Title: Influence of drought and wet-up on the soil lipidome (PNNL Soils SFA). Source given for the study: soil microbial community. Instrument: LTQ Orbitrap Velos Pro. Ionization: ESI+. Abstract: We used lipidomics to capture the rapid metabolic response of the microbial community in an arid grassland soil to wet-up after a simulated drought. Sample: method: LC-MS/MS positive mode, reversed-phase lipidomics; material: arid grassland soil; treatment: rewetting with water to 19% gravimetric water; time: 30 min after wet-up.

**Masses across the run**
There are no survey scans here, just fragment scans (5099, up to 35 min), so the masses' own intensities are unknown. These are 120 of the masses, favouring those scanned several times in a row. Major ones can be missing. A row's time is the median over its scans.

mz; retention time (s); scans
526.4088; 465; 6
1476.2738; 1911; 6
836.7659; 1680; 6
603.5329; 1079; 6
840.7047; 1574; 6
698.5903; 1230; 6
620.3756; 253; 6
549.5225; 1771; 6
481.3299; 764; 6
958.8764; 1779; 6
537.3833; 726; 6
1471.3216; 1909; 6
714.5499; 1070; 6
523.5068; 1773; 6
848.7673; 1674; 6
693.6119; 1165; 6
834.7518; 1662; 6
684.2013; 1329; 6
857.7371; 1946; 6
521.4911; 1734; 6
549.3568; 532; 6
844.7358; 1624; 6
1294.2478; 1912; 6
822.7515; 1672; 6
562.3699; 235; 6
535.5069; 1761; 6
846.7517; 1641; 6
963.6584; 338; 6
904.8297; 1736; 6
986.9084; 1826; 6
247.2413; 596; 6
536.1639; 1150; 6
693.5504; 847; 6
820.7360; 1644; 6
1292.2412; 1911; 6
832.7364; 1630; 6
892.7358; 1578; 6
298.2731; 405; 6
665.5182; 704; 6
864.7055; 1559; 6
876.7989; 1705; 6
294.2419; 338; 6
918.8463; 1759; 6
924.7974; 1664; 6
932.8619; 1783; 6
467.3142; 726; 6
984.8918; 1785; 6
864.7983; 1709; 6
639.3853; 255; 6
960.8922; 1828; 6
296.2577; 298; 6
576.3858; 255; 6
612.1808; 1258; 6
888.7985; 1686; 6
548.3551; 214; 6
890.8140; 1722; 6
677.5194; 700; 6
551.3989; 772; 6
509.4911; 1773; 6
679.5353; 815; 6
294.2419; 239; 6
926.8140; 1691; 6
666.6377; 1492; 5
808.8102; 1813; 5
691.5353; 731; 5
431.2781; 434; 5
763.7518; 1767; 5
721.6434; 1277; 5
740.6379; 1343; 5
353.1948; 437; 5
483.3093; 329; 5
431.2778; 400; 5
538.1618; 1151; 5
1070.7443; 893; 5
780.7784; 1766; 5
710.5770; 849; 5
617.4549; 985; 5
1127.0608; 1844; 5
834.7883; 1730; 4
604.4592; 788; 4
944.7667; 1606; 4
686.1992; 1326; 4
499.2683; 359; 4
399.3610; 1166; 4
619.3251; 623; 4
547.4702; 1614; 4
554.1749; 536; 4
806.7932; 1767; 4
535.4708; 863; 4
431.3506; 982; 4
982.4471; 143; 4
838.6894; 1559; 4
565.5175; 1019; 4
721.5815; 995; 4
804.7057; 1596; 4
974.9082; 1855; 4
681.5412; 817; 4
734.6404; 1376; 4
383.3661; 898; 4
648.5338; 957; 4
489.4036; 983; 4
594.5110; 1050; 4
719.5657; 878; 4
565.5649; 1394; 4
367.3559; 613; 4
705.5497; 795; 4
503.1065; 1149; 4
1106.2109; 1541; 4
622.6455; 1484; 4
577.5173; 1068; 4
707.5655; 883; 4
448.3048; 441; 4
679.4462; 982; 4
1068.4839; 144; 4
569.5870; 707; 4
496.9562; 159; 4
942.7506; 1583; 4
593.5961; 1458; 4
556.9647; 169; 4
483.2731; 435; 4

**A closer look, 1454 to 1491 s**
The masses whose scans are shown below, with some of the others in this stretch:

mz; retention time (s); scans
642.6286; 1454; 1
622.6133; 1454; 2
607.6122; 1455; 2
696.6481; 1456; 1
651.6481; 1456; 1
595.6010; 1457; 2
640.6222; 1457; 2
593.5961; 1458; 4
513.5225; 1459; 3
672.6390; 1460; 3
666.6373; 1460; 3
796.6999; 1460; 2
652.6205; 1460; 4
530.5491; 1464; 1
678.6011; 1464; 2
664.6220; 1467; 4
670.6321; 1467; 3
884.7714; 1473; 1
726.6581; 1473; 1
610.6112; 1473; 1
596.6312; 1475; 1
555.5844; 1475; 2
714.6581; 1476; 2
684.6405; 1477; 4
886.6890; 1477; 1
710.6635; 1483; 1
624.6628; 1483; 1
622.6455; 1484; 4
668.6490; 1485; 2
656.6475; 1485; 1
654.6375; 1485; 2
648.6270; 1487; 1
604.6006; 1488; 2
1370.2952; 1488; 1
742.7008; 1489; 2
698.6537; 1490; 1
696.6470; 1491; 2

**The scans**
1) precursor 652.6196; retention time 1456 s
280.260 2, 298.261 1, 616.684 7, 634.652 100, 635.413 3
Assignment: Reads as inorganic or metal-containing ion.

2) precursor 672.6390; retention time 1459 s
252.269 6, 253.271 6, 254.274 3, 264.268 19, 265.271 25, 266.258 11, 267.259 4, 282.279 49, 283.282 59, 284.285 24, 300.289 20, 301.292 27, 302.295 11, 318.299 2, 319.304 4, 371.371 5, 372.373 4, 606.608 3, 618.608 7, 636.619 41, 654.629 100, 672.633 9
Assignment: Ion formula C41H84NO5+; adduct and structure open. The selected precursor is its M+2 isotope peak.

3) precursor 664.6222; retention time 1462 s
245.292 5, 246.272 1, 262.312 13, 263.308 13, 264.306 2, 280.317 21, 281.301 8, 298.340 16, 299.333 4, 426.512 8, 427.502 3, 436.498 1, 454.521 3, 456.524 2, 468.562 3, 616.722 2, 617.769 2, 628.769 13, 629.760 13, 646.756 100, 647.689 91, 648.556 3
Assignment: Reads as inorganic or metal-containing ion.

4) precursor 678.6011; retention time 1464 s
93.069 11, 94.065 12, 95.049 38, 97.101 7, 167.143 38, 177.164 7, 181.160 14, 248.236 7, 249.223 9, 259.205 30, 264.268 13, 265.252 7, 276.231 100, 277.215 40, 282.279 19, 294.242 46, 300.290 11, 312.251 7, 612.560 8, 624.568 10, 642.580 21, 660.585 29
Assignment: Ion C42H80NO5+, likely [M+H]+ of C42H79NO5; structure open.
Assigned peaks: m/z 93.069 C7H9+; m/z 94.065 C6H8N+; m/z 95.049 C6H7O+; m/z 97.101 C7H13+; m/z 167.143 C11H19O+; m/z 248.236 C17H30N+; m/z 259.205 C18H27O+; m/z 264.268 C18H34N+; m/z 265.252 C18H33O+; m/z 276.231 C18H30NO+; m/z 277.215 C18H29O2+; m/z 282.279 C18H36NO+; m/z 294.242 C18H32NO2+; m/z 624.568 C42H74NO2+ loss of 3 H2O; m/z 642.580 C42H76NO3+ loss of 2 H2O

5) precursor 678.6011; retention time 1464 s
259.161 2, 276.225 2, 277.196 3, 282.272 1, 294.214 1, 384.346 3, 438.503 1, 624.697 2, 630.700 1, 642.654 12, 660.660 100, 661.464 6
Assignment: Ion formula probably C42H80NO5+. This scan alone may not settle the call. Some main peaks are unassigned, so the spectrum may be mixed.

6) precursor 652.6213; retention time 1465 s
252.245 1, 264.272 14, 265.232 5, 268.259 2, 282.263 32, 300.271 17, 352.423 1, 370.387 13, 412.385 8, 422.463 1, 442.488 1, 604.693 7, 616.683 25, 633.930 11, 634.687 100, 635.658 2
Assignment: Ion formula probably C41H82NO4+. Some main peaks are unassigned, so the spectrum may be mixed.

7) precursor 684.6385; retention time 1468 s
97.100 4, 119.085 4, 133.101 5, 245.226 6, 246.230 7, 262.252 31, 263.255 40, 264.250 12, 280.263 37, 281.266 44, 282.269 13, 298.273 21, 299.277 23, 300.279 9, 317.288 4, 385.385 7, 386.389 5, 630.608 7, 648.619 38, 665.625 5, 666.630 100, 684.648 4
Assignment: Ion formula C42H84NO5+; adduct and structure open. The selected precursor is its M+2 isotope peak.

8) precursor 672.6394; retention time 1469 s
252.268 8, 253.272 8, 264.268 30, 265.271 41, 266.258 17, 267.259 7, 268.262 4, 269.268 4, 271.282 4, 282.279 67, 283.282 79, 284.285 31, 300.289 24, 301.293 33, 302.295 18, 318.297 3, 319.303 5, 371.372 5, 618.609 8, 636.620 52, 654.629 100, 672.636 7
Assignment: Ion formula probably C41H84NO5+. The selected precursor is its M+2 isotope peak.

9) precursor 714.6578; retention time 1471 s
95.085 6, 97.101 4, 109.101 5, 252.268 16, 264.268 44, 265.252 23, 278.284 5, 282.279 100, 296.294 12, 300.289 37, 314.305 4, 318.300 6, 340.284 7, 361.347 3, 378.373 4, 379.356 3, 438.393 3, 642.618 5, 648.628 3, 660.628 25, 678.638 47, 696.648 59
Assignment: A weak lead: Cer 43:0;O5, C43H87NO6, [M+H]+.
Assigned peaks: m/z 95.085 C7H11+; m/z 97.101 C7H13+; m/z 109.101 C8H13+; m/z 252.268 C17H34N+; m/z 264.268 C18H34N+; m/z 265.252 C18H33O+; m/z 278.284 C19H36N+; m/z 282.279 C18H36NO+; m/z 296.294 C19H38NO+; m/z 300.289 C18H38NO2+; m/z 314.305 C19H40NO2+; m/z 318.300 C18H40NO3+; m/z 340.284 C20H38NO3+; m/z 378.373 C25H48NO+; m/z 642.618 C43H80NO2+; m/z 660.628 C43H82NO3+ loss of 3 H2O; m/z 678.638 C43H84NO4+ loss of 2 H2O; m/z 696.648 C43H86NO5+ loss of H2O

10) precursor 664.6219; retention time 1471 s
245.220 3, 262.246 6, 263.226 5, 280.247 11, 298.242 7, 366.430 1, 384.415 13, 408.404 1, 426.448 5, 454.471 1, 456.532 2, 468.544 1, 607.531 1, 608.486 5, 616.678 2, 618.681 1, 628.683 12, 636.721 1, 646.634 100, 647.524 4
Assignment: Ion formula C42H82NO4+; adduct and structure open. This scan alone may not settle the call. Some main peaks are unassigned, so the spectrum may be mixed.

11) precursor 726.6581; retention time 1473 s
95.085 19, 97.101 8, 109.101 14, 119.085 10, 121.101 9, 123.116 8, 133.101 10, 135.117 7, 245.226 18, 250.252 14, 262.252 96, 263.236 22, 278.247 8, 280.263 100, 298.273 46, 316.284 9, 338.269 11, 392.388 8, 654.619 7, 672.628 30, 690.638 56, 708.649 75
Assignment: A weak lead: Cer 44:1;O5, C44H87NO6, [M+H]+.
Assigned peaks: m/z 95.085 C7H11+; m/z 97.101 C7H13+; m/z 109.101 C8H13+; m/z 119.085 C9H11+; m/z 121.101 C9H13+; m/z 123.116 C9H15+; m/z 133.101 C10H13+; m/z 135.117 C10H15+; m/z 245.226 C18H29+; m/z 250.252 C17H32N+; m/z 262.252 C18H32N+; m/z 263.236 C18H31O+; m/z 278.247 C18H32NO+; m/z 280.263 C18H34NO+; m/z 298.273 C18H36NO2+; m/z 316.284 C18H38NO3+; m/z 338.269 C20H36NO3+; m/z 392.388 C26H50NO+; m/z 654.619 C44H80NO2+; m/z 672.628 C44H82NO3+ loss of 3 H2O; m/z 690.638 C44H84NO4+ loss of 2 H2O; m/z 708.649 C44H86NO5+ loss of H2O

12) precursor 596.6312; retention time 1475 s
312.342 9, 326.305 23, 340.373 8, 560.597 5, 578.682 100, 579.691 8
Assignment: Reads as inorganic or metal-containing ion. This scan alone may not settle the call.

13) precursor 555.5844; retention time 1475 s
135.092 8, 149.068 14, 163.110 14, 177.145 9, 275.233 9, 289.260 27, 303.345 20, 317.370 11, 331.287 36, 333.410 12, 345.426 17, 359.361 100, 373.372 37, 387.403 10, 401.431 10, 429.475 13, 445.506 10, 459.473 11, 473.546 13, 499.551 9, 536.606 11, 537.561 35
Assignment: Ion formula C40H75+; adduct and structure open. This scan alone may not settle the call. Some main peaks are unassigned, so the spectrum may be mixed.

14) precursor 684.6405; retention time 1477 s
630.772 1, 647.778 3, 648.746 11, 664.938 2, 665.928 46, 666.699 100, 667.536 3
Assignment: Reads as inorganic or metal-containing ion. This scan alone may not settle the call.

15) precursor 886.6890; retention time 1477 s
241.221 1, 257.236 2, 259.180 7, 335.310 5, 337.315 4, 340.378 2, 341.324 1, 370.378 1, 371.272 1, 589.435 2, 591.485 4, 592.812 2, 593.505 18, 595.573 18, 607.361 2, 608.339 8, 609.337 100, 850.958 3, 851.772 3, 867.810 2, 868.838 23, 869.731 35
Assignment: Ion formula probably C57H92NO6+. This scan alone may not settle the call. Some main peaks are unassigned, so the spectrum may be mixed.

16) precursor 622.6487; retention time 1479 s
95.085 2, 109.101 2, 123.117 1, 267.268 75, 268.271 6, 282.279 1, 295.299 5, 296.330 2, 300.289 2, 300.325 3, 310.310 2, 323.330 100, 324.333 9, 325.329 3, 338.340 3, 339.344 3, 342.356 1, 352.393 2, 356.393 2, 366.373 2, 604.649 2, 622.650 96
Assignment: Ion formula probably C41H84NO2+.
Assigned peaks: m/z 267.268 C18H35O+; m/z 295.299 C20H39O+; m/z 323.330 C22H43O+; m/z 622.650 precursor

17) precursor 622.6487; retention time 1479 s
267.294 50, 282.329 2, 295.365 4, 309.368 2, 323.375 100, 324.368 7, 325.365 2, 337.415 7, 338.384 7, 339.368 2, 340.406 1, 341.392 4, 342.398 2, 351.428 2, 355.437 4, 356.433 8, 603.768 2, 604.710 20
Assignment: Ion formula probably C41H84NO2+. This scan alone may not settle the call.

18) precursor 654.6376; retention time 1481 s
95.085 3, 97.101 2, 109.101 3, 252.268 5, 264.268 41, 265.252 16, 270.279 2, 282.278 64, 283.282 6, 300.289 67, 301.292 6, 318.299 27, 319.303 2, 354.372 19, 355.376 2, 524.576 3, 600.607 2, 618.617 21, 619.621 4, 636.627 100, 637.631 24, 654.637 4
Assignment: Probably Cer 41:0;O3, C41H83NO4, as [M+H]+.
Assigned peaks: m/z 252.268 C17H34N+; m/z 264.268 C18H34N+; m/z 265.252 C18H33O+; m/z 282.278 C18H36NO+; m/z 300.289 C18H38NO2+; m/z 318.299 C18H40NO3+; m/z 354.372 C23H48NO+; m/z 618.617 C41H80NO2+ loss of 2 H2O; m/z 636.627 C41H82NO3+ loss of H2O; m/z 654.637 precursor

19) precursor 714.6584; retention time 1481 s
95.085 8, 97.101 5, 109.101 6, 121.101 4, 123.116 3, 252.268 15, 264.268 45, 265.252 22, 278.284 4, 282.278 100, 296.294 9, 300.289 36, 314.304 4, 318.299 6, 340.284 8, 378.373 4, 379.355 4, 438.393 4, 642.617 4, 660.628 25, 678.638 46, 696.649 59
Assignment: A weak lead: Cer 43:0;O5, C43H87NO6, [M+H]+.
Assigned peaks: m/z 95.085 C7H11+; m/z 97.101 C7H13+; m/z 109.101 C8H13+; m/z 252.268 C17H34N+; m/z 264.268 C18H34N+; m/z 265.252 C18H33O+; m/z 282.278 C18H36NO+; m/z 296.294 C19H38NO+; m/z 300.289 C18H38NO2+; m/z 318.299 C18H40NO3+; m/z 340.284 C20H38NO3+; m/z 378.373 C25H48NO+; m/z 642.617 C43H80NO2+; m/z 660.628 C43H82NO3+ loss of 3 H2O; m/z 678.638 C43H84NO4+ loss of 2 H2O; m/z 696.649 C43H86NO5+ loss of H2O

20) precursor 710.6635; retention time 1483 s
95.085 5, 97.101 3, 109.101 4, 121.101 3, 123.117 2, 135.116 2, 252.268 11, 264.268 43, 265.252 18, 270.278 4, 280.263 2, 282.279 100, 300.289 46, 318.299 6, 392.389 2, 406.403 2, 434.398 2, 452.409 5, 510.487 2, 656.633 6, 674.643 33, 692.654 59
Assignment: A weak lead: Cer 44:1;O4, C44H87NO5, [M+H]+.
Assigned peaks: m/z 95.085 C7H11+; m/z 252.268 C17H34N+; m/z 264.268 C18H34N+; m/z 265.252 C18H33O+; m/z 270.278 C17H36NO+; m/z 282.279 C18H36NO+; m/z 300.289 C18H38NO2+; m/z 318.299 C18H40NO3+; m/z 452.409 C28H54NO3+; m/z 656.633 C44H82NO2+ loss of 3 H2O; m/z 674.643 C44H84NO3+ loss of 2 H2O; m/z 692.654 C44H86NO4+ loss of H2O

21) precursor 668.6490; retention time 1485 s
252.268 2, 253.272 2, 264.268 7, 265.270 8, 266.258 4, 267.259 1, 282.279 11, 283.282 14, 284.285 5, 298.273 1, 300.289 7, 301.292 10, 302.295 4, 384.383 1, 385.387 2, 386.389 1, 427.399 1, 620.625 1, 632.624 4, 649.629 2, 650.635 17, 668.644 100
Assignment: Reads as inorganic or metal-containing ion. This scan alone may not settle the call.

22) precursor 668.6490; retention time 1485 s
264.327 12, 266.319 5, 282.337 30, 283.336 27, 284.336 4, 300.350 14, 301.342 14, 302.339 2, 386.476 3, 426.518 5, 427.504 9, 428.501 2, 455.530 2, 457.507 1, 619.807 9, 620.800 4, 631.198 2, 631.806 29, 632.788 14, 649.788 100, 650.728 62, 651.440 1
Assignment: Reads as inorganic or metal-containing ion. This scan alone may not settle the call.

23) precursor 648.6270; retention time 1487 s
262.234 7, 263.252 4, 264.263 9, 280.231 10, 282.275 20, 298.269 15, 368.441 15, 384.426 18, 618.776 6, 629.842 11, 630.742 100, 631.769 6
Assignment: Ion formula probably C42H82NO3+.

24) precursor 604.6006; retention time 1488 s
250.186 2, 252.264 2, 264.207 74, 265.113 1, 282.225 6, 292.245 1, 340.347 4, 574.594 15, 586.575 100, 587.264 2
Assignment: Ion formula C40H78NO2+; adduct and structure open. This scan alone may not settle the call. Some main peaks are unassigned, so the spectrum may be mixed.

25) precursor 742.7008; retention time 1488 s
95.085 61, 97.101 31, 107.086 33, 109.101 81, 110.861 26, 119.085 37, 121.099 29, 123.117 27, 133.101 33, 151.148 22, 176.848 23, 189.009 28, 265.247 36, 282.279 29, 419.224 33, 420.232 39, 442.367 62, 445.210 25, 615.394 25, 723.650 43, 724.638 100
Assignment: Small ions: 151.148 C11H19+, 133.101 C10H13+, 123.117 C9H15+, 119.085 C9H11+, 109.101 C8H13+, 107.086 C8H11+, 97.101 C7H13+, 95.085 C7H11+. Formula: undetermined. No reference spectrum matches.

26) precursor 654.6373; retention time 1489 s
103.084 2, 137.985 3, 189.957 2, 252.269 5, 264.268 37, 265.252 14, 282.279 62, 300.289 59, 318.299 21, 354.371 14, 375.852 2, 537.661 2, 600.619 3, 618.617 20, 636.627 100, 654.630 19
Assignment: Probably Cer 41:0;O3, C41H83NO4, as [M+H]+.
Assigned peaks: m/z 264.268 C18H34N+; m/z 265.252 C18H33O+; m/z 282.279 C18H36NO+; m/z 300.289 C18H38NO2+; m/z 318.299 C18H40NO3+; m/z 354.371 C23H48NO+; m/z 618.617 C41H80NO2+ loss of 2 H2O; m/z 636.627 C41H82NO3+ loss of H2O; m/z 654.630 precursor

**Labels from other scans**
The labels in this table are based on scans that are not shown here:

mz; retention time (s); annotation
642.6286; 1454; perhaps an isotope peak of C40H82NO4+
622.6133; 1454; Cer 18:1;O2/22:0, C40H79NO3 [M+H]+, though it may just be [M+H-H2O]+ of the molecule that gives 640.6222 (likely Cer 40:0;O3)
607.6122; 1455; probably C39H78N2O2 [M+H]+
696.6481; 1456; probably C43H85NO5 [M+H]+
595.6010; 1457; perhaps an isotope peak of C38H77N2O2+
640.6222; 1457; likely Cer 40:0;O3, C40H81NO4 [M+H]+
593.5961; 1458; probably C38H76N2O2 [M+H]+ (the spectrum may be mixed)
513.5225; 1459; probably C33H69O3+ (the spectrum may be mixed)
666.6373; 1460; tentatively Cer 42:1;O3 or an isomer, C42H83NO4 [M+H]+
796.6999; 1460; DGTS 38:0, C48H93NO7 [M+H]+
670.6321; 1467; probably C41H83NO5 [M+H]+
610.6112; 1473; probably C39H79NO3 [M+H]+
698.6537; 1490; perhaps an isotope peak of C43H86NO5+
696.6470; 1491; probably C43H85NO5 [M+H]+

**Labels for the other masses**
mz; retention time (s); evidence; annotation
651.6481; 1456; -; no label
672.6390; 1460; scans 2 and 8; perhaps an isotope peak of C41H84NO5+
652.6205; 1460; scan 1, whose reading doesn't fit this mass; no label
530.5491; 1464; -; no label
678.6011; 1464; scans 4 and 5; probably C42H79NO5 [M+H]+
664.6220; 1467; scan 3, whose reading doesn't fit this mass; no label
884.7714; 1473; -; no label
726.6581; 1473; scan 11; tentatively Cer 44:1;O5, C44H87NO6 [M+H]+
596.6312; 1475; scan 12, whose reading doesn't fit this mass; no label
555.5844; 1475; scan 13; probably C40H75+ (the spectrum may be mixed)
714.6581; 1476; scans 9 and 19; tentatively Cer 43:0;O5, C43H87NO6 [M+H]+
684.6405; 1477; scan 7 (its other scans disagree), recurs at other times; perhaps an isotope peak of C42H84NO5+ (perhaps background, or a peak's tail)
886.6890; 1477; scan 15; tentatively C57H92NO6+ (the spectrum may be mixed)
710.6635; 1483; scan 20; tentatively Cer 44:1;O4, C44H87NO5 [M+H]+
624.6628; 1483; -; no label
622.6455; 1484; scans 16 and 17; tentatively C41H84NO2+
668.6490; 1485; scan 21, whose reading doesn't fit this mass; no label
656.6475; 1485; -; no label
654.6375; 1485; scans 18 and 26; likely Cer 41:0;O3, C41H83NO4 [M+H]+
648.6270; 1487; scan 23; tentatively C42H82NO3+
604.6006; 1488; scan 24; probably C40H78NO2+ (the spectrum may be mixed)
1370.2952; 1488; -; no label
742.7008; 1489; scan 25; no label